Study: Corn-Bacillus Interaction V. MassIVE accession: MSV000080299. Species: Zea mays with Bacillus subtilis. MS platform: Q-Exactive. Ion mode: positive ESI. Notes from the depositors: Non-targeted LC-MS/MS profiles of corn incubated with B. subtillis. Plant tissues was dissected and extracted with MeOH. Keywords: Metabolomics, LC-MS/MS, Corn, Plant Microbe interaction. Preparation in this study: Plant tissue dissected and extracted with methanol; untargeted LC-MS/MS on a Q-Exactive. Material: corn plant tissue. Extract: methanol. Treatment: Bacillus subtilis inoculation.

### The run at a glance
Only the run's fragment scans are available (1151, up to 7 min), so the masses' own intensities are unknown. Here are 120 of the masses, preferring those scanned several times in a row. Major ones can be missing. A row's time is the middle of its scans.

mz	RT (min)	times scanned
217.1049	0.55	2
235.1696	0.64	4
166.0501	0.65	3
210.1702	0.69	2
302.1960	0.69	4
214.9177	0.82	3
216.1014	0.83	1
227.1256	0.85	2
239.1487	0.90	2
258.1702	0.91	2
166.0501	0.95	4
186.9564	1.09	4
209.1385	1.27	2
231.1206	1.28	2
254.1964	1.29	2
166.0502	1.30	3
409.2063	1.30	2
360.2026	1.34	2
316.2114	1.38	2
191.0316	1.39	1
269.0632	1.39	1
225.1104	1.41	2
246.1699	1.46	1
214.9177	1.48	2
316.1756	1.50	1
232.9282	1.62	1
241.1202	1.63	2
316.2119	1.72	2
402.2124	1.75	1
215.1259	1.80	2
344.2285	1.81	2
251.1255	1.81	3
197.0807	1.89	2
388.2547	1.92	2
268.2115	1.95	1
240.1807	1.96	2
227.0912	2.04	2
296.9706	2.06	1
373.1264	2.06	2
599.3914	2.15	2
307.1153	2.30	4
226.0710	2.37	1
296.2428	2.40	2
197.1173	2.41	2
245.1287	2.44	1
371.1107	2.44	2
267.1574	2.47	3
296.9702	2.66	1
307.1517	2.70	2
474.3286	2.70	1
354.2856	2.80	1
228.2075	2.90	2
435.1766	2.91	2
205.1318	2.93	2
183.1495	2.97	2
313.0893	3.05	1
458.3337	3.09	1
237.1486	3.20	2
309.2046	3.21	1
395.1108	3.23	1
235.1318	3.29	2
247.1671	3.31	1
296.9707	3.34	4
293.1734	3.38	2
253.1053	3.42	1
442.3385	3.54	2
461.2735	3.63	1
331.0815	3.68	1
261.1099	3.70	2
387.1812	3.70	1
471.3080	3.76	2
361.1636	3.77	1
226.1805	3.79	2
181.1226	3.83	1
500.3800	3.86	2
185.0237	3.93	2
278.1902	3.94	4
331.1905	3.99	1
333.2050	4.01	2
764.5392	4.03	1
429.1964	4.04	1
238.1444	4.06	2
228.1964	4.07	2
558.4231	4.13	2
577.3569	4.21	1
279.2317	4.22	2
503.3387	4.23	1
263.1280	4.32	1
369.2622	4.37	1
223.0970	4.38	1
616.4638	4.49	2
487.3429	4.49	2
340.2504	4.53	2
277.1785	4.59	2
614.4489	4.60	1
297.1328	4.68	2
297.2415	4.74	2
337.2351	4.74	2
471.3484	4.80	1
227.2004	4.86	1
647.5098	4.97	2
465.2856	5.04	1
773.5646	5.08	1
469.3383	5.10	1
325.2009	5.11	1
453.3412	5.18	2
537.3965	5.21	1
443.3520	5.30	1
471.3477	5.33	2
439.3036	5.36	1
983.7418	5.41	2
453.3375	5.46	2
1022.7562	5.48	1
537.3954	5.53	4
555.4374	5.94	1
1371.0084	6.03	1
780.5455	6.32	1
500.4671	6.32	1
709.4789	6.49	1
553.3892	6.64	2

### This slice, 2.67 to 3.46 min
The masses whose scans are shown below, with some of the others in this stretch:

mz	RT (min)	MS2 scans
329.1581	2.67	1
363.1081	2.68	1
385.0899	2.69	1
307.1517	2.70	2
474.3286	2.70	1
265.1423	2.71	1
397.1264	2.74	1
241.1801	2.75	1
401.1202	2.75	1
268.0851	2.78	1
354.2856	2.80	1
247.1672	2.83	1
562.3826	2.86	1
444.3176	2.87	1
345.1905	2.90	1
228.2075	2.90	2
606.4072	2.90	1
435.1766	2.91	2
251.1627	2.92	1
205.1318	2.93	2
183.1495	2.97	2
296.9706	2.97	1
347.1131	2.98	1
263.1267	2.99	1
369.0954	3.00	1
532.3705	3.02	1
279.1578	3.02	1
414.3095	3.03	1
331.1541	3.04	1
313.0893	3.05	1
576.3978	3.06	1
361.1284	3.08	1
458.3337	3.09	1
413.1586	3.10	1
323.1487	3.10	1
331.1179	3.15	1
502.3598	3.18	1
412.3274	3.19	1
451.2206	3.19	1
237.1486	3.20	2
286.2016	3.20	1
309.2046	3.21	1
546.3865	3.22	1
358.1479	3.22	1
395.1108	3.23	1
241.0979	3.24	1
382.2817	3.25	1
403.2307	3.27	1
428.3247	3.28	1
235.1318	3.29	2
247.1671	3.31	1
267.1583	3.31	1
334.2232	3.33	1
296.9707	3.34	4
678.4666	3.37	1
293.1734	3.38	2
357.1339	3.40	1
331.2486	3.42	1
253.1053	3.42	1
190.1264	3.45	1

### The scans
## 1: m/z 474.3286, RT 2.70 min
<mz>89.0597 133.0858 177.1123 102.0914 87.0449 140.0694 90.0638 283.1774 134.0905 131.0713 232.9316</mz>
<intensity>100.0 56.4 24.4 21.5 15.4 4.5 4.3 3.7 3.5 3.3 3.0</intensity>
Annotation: The ion is C21H48NO10+. Confidence 0.98. Likely class: Organooxygen compounds.
Annotated peaks:
  87.0449 C4H7O2+
  89.0597 C4H9O2+
  133.0858 C6H13O3+
  177.1123 C8H17O4+

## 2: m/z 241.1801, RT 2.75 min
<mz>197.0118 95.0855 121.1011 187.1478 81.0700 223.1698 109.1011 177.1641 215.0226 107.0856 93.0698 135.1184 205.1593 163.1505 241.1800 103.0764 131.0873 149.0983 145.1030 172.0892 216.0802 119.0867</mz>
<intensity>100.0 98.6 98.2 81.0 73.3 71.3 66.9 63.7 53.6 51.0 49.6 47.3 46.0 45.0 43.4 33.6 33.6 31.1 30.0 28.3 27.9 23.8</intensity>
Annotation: The ion is C14H25O3+. Confidence 1.00.
Annotated peaks:
  81.0700 C6H9+
  93.0698 C7H9+
  95.0855 C7H11+
  107.0856 C8H11+
  109.1011 C8H13+
  121.1011 C9H13+
  177.1641 C13H21+ (loss of CH2O2 + H2O)
  187.1478 C14H19+ (loss of 3 H2O)
  205.1593 C14H21O+ (loss of 2 H2O)
  223.1698 C14H23O2+ (loss of H2O)
  241.1800 precursor

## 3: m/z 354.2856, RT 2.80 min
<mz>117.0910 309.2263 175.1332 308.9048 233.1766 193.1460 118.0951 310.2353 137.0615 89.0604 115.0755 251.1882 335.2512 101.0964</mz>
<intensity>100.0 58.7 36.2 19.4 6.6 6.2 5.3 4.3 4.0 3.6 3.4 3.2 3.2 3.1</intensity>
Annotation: Likely formula C17H36O6 ([M+NH4]+, ion C17H40NO6+). Confidence 0.96. Likely class: Organooxygen compounds.
Annotated peaks:
  117.0910 C6H13O2+
  175.1332 C9H19O3+
  309.2263 C15H33O6+ (loss of C2H7N)
Possible structures for C17H36O6 [M+NH4]+ (probability):
  CCOCC(C)OCC(C)OCC(C)OCC(C)OCC(C)O, p=0.43
  CCOC(C)COC(C)COC(C)COC(C)COC(C)CO, p=0.11
  CCOCCCOCCCOCCCOCCCOCCCO (in silico), p=0.03
  none of these, p=0.43

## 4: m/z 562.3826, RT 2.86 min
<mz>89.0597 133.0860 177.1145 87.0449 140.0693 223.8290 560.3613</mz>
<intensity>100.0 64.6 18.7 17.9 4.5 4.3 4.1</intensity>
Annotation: Likely formula C25H52O12 ([M+NH4]+, ion C25H56NO12+). Confidence 0.97. Likely class: Organooxygen compounds.
Annotated peaks:
  87.0449 C4H7O2+
  89.0597 C4H9O2+
  133.0860 C6H13O3+
  177.1145 C11H15NO+•
Possible structures for C25H52O12 [M+NH4]+ (probability):
  CC(C)OCCOCCOCCOCCOCCOCCOCCOCCOCCOCCOCCO, p=0.06
  CCOCCOCCOCCOCCOCCOCCOCCOCCOCCOCCOCCOC, p=0.05
  CC(COCCOCCOCCOCCOCCO)OCC(C)OCC(C)OCCOCCOCCO (in silico), p=0.04
  none of these, p=0.85

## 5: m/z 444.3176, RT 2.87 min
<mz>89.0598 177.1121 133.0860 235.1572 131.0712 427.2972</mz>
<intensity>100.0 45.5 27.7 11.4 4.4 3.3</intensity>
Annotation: Likely formula C20H42O9 ([M+NH4]+, ion C20H46NO9+). Confidence 0.99. Likely class: Organooxygen compounds.
Annotated peaks:
  89.0598 C4H9O2+
  131.0712 C6H11O3+
  133.0860 C6H13O3+
  177.1121 C8H17O4+
  235.1572 C14H21NO2+•
Possible structures for C20H42O9 [M+NH4]+ (probability):
  CC(O)COC(C)COC(C)COC(C)COCCOCCOCCOCCO (in silico), p=0.12
  CC(CO)OCC(C)OCC(C)OCC(C)OCCOCCOCCOCCO (in silico), p=0.09
  none of these, p=0.79

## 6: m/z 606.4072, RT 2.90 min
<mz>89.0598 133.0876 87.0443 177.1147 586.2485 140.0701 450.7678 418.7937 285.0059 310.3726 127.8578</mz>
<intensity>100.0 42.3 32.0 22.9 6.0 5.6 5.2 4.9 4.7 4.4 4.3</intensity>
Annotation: The ion is C27H60NO13+. Confidence 0.99. Likely class: Organooxygen compounds.
Annotated peaks:
  87.0443 C4H7O2+
  89.0598 C4H9O2+
  177.1147 C11H15NO+•

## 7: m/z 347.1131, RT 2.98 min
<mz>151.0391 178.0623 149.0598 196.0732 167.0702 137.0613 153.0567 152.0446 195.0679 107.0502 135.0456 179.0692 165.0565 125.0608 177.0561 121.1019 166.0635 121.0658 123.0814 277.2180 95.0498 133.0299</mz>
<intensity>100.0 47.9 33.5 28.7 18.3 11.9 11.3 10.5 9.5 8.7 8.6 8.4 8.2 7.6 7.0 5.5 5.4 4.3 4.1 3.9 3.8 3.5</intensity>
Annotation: Likely formula C18H18O7 ([M+H]+, ion C18H19O7+). Confidence 0.93.
Annotated peaks:
  121.0658 C8H9O+
  121.1019 C9H13+
  123.0814 C8H11O+
  149.0598 C9H9O2+
  151.0391 C8H7O3+
  167.0702 C9H11O3+
  178.0623 C10H10O3+•
  179.0692 C10H11O3+
  196.0732 C10H12O4+•
Possible structures for C18H18O7 [M+H]+ (probability):
  COc1cc(C(=O)C(CO)Oc2ccc(C=O)cc2OC)ccc1O (in silico), p=0.16
  none of these, p=0.84

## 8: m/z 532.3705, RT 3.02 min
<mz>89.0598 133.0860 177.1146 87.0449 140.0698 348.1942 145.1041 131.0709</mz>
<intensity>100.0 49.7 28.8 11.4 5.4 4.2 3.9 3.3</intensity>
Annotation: The ion is C24H54NO11+. Confidence 0.97. Likely class: Organooxygen compounds.
Annotated peaks:
  87.0449 C4H7O2+
  89.0598 C4H9O2+
  133.0860 C6H13O3+
  177.1146 C11H15NO+•

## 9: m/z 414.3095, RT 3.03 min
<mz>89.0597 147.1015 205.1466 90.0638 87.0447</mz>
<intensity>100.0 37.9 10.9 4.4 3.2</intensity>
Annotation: Likely formula C19H40O8 ([M+NH4]+, ion C19H44NO8+). Confidence 0.95. Likely class: Organooxygen compounds.
Annotated peaks:
  89.0597 C4H9O2+
  147.1015 C7H15O3+
  205.1466 C13H19NO+•

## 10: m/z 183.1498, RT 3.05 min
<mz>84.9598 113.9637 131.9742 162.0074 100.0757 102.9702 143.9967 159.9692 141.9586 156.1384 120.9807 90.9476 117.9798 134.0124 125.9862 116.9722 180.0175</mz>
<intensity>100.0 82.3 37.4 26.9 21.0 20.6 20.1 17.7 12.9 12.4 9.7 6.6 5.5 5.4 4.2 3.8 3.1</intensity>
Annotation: The ion is C10H19N2O+. This scan alone may not settle the call. Some main peaks are unassigned, so the spectrum may be mixed.

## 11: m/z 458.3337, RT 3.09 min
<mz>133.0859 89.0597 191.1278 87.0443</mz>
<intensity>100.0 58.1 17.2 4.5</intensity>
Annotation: Likely formula C21H44O9 ([M+NH4]+, ion C21H48NO9+). Confidence 0.96. Likely class: Organooxygen compounds.
Annotated peaks:
  87.0443 C4H7O2+
  89.0597 C4H9O2+
  133.0859 C6H13O3+
  191.1278 C9H19O4+
Possible structures for C21H44O9 [M+NH4]+ (probability):
  CC(CO)OCC(C)OCC(C)OCC(C)OCC(C)OCCOCCOCCO (in silico), p=0.09
  CC(O)COC(C)COC(C)COC(C)COC(C)COCCOCCOCCO (in silico), p=0.04
  none of these, p=0.87

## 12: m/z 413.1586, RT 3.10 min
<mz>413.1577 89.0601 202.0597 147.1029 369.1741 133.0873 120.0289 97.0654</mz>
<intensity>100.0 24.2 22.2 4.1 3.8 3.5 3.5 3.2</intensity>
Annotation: Best ion formula, uncertain: C21H26NaO7+. This scan alone may not settle the call. Confidence 0.68.
Annotated peaks:
  89.0601 C4H9O2+
  97.0654 C6H9O+
  202.0597 C10H11NaO3+•
  413.1577 precursor
Possible structures for C21H26O7 [M+Na]+ (probability):
  CC=Cc1cc(O)c(OC(C)C(O)c2cc(OC)c(O)c(OC)c2)c(OC)c1, p=0.17
  none of these, p=0.83

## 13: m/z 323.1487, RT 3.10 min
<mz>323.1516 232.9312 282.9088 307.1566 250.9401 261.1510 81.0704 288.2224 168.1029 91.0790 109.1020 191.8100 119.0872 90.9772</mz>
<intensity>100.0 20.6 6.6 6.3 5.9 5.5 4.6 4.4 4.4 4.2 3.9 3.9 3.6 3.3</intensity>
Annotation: Fragments with one fitting formula: 168.1029 C9H14NO2+, 109.1020 C8H13+, 81.0704 C6H9+.

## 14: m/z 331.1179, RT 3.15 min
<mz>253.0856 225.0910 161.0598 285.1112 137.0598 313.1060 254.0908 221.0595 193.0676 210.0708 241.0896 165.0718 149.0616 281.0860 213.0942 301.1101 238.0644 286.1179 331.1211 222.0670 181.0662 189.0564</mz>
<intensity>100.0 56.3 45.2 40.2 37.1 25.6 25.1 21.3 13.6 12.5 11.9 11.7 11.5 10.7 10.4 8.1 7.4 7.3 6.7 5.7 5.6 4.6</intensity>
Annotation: Likely formula C18H18O6 ([M+H]+, ion C18H19O6+). Confidence 0.99.
Annotated peaks:
  137.0598 C8H9O2+
  161.0598 C10H9O2+
  221.0595 C15H9O2+
  225.0910 C15H13O2+
  253.0856 C16H13O3+ (loss of C2H6O3)
  285.1112 C17H17O4+ (loss of CH2O2)
  313.1060 C18H17O5+ (loss of H2O)
  331.1211 precursor
Possible structures for C18H18O6 [M+H]+ (probability):
  Ficusal, COc1cc(C2Oc3c(OC)cc(C=O)cc3C2CO)ccc1O, p=0.34
  COc1cc(O)cc(C2Oc3c(OC)cc(C=O)cc3C2CO)c1, p=0.05
  3,4-bis(4-hydroxy-3-methoxyphenyl)oxolan-2-one, COc1cc(C2COC(=O)C2c2ccc(O)c(OC)c2)ccc1O, p=0.05
  none of these, p=0.56

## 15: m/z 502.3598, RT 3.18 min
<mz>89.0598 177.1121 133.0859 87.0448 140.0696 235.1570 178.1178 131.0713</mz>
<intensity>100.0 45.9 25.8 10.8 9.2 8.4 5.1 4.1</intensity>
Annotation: Likely formula C23H48O10 ([M+NH4]+, ion C23H52NO10+). Confidence 0.91. Likely class: Organooxygen compounds.
Annotated peaks:
  87.0448 C4H7O2+
  89.0598 C4H9O2+
  131.0713 C6H11O3+
  133.0859 C6H13O3+
  177.1121 C8H17O4+
Possible structures for C23H48O10 [M+NH4]+ (probability):
  CC(CO)OCC(C)OCC(C)OCC(C)OCC(C)OCCOCCOCCOCCO (in silico), p=0.09
  CC(O)COC(C)COC(C)COC(C)COC(C)COCCOCCOCCOCCO (in silico), p=0.08
  none of these, p=0.83

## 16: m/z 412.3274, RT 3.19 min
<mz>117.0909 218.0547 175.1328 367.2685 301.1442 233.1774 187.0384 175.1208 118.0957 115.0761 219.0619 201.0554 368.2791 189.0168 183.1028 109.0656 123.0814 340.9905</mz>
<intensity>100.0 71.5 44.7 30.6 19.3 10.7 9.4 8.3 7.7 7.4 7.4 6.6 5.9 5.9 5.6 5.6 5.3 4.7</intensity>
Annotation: Likely formula C20H42O7 ([M+NH4]+, ion C20H46NO7+). Confidence 0.92. Likely class: Organooxygen compounds.
Annotated peaks:
  109.0656 C7H9O+
  115.0761 C6H11O2+
  117.0909 C6H13O2+
  123.0814 C8H11O+
  175.1328 C9H19O3+
  367.2685 C18H39O7+ (loss of C2H7N)
Possible structures for C20H42O7 [M+NH4]+ (probability):
  CCOCC(C)OCC(C)OCC(C)OCC(C)OCC(C)OCC(C)O, p=0.36
  CCOC(C)COC(C)COC(C)COC(C)COC(C)COC(C)CO, p=0.25
  none of these, p=0.39

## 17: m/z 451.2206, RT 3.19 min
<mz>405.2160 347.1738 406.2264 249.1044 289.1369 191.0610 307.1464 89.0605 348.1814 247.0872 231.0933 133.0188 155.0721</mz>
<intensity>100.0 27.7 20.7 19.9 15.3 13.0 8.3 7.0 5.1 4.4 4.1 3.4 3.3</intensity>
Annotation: Neutral losses: CH2O2 to 405.2160. Fragments with one fitting formula: 89.0605 C4H9O2+.

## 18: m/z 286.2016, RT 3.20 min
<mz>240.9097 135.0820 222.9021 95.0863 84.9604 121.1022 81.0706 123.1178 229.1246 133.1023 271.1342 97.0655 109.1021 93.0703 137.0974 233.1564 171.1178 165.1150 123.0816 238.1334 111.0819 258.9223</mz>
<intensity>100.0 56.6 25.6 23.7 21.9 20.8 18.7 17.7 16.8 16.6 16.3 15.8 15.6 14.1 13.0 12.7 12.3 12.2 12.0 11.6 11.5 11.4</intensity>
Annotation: Best ion formula, uncertain: C15H28NO4+. Some main peaks are unassigned, so the spectrum may be mixed.

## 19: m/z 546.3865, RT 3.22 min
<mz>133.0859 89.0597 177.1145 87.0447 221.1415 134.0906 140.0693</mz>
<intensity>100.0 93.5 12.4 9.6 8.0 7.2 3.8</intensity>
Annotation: Likely formula C25H52O11 ([M+NH4]+, ion C25H56NO11+). Confidence 0.96. Likely class: Organooxygen compounds.
Annotated peaks:
  87.0447 C4H7O2+
  89.0597 C4H9O2+
  133.0859 C6H13O3+
  177.1145 C11H15NO+•
Possible structures for C25H52O11 [M+NH4]+ (probability):
  CC(CO)OCC(C)OCC(C)OCC(C)OCC(C)OCCOCCOCCOCCOCCO (in silico), p=0.11
  CC(O)COC(C)COC(C)COC(C)COC(C)COCCOCCOCCOCCOCCO (in silico), p=0.05
  none of these, p=0.84

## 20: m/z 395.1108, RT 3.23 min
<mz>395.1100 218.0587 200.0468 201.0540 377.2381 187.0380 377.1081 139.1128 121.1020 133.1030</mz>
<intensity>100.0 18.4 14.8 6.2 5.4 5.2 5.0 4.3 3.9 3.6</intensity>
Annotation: Likely formula C20H20O7 ([M+Na]+, ion C20H20NaO7+). Confidence 0.90.
Annotated peaks:
  121.1020 C9H13+
  187.0380 C11H7O3+
  200.0468 C12H8O3+•
  201.0540 C12H9O3+
  218.0587 C12H10O4+•
  395.1100 precursor

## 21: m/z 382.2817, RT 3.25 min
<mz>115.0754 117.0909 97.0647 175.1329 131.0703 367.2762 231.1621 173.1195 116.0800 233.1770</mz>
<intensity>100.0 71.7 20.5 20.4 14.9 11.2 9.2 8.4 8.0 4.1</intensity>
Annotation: Likely formula C18H36O7 ([M+NH4]+, ion C18H40NO7+). Confidence 0.97. Likely class: Organooxygen compounds.
Annotated peaks:
  97.0647 C6H9O+
  115.0754 C6H11O2+
  117.0909 C6H13O2+
  131.0703 C6H11O3+
  175.1329 C9H19O3+
Possible structures for C18H36O7 [M+NH4]+ (probability):
  CC(O)COC(C)COC(C)COC(C)COC(C)COCC1CO1 (in silico), p=0.07
  CC(O)COC(C)COCC(C)OCC(C)OCC1COC(C)(C)O1, p=0.04
  CC(=O)COCC(C)OCC(C)OCC(C)OCC(C)OCC(C)O (in silico), p=0.03
  none of these, p=0.86

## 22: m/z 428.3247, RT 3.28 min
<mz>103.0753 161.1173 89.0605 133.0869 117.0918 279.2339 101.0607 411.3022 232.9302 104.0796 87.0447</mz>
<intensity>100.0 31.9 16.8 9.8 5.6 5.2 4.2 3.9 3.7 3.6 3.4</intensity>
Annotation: Likely formula C20H42O8 ([M+NH4]+, ion C20H46NO8+). Confidence 0.94. Likely class: Glycerolipids.
Annotated peaks:
  89.0605 C4H9O2+
  101.0607 C5H9O2+
  103.0753 C5H11O2+
  117.0918 C6H13O2+
  133.0869 C6H13O3+
  161.1173 C8H17O3+

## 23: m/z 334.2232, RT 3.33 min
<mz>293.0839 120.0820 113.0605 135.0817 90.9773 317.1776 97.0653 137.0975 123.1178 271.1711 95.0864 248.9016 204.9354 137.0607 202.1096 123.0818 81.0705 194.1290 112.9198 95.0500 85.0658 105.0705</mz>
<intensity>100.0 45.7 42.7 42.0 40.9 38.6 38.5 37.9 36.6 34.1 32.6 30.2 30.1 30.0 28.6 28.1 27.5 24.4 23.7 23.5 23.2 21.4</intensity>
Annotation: Best ion formula, uncertain: C16H32NO6+. This spectrum alone may not be enough to confirm it.

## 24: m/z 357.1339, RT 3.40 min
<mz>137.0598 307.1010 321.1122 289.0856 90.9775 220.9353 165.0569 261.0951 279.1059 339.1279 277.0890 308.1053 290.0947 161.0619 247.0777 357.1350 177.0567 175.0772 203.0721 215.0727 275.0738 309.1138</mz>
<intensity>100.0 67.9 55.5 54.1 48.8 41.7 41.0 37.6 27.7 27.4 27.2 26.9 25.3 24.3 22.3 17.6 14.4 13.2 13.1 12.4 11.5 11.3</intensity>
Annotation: Neutral losses: 2 H2O to 321.1122.

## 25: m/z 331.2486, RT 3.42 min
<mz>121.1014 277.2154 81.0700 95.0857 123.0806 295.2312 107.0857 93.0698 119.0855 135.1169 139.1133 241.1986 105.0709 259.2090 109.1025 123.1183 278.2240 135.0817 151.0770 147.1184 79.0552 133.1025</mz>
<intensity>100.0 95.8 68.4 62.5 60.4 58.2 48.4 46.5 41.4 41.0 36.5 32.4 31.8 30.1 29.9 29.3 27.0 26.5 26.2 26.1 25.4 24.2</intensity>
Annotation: Likely formula C18H34O5 ([M+H]+, ion C18H35O5+). Confidence 0.87.
Annotated peaks:
  79.0552 C6H7+
  81.0700 C6H9+
  93.0698 C7H9+
  95.0857 C7H11+
  105.0709 C8H9+
  107.0857 C8H11+
  119.0855 C9H11+
  121.1014 C9H13+
  123.0806 C8H11O+
  135.1169 C10H15+
  277.2154 C18H29O2+ (loss of 3 H2O)
  278.2240 C18H30O2+•

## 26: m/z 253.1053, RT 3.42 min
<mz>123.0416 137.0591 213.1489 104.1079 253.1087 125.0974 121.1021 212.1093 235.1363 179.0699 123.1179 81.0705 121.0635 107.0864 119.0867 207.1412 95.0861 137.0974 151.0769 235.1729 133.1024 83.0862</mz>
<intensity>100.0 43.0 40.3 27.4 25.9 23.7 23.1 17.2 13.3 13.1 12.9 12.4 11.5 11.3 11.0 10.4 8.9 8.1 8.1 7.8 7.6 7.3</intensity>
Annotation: Neutral losses: C5H8O4 to 121.0635. Fragments with one fitting formula: 123.1179 C9H15+, 121.1021 C9H13+, 107.0864 C8H11+, 104.1079 C5H14NO+, 95.0861 C7H11+, 83.0862 C6H11+, 81.0705 C6H9+.

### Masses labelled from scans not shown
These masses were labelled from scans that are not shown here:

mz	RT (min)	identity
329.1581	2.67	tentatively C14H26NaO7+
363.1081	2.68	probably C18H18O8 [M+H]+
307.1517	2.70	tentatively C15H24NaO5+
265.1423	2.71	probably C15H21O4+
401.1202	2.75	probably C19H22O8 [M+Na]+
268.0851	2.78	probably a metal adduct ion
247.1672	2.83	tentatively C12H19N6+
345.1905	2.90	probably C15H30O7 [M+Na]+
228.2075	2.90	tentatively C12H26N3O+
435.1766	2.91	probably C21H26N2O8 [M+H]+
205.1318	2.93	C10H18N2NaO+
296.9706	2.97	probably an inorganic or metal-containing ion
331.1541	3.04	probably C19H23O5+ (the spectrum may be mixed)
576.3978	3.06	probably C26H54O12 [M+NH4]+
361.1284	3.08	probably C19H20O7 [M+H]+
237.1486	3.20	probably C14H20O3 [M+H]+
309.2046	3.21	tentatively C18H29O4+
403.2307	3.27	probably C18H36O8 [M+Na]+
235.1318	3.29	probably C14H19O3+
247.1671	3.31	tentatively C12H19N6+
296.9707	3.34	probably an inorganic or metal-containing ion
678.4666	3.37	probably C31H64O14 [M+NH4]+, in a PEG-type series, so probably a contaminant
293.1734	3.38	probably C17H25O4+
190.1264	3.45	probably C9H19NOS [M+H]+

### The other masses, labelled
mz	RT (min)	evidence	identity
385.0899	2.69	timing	probably [M+Na]+ of the molecule that gives 363.1081 (C18H18O8)
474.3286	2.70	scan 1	C21H48NO10+
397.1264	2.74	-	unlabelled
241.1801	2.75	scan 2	C14H25O3+
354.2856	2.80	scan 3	probably C17H36O6 [M+NH4]+
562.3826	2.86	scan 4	probably C25H52O12 [M+NH4]+
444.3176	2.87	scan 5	probably C20H42O9 [M+NH4]+
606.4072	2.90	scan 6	C27H60NO13+
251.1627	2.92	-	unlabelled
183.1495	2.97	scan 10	probably C10H19N2O+ (the spectrum may be mixed)
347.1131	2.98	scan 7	probably C18H18O7 [M+H]+
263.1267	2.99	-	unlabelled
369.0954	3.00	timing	probably [M+Na]+ of the molecule that gives 347.1131 (C18H18O7)
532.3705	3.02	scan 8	C24H54NO11+
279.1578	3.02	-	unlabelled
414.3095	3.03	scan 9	probably C19H40O8 [M+NH4]+, in a PEG-type series, so probably a contaminant
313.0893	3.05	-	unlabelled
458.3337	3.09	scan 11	probably C21H44O9 [M+NH4]+, in a PEG-type series, so probably a contaminant
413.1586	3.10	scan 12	tentatively C21H26NaO7+
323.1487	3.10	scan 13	unlabelled
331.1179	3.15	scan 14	probably C18H18O6 [M+H]+
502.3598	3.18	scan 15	probably C23H48O10 [M+NH4]+, in a PEG-type series, so probably a contaminant
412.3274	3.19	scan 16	probably C20H42O7 [M+NH4]+
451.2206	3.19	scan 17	unlabelled
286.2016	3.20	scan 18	tentatively C15H28NO4+ (the spectrum may be mixed)
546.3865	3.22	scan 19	probably C25H52O11 [M+NH4]+, in a PEG-type series, so probably a contaminant
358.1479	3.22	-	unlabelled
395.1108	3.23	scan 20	probably C20H20O7 [M+Na]+
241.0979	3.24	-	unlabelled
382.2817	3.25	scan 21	probably C18H36O7 [M+NH4]+
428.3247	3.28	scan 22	probably C20H42O8 [M+NH4]+
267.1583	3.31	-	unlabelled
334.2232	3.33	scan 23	tentatively C16H32NO6+
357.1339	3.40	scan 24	unlabelled
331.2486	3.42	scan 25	probably C18H34O5 [M+H]+
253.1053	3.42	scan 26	unlabelled

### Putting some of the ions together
- At 2.68 min, 2 masses probably come from one molecule, C18H18O8: 363.1081 [M+H]+ and 385.0899 [M+Na]+.
- At 2.98 min, 2 masses probably come from one molecule, C18H18O7: 347.1131 [M+H]+ and 369.0954 [M+Na]+.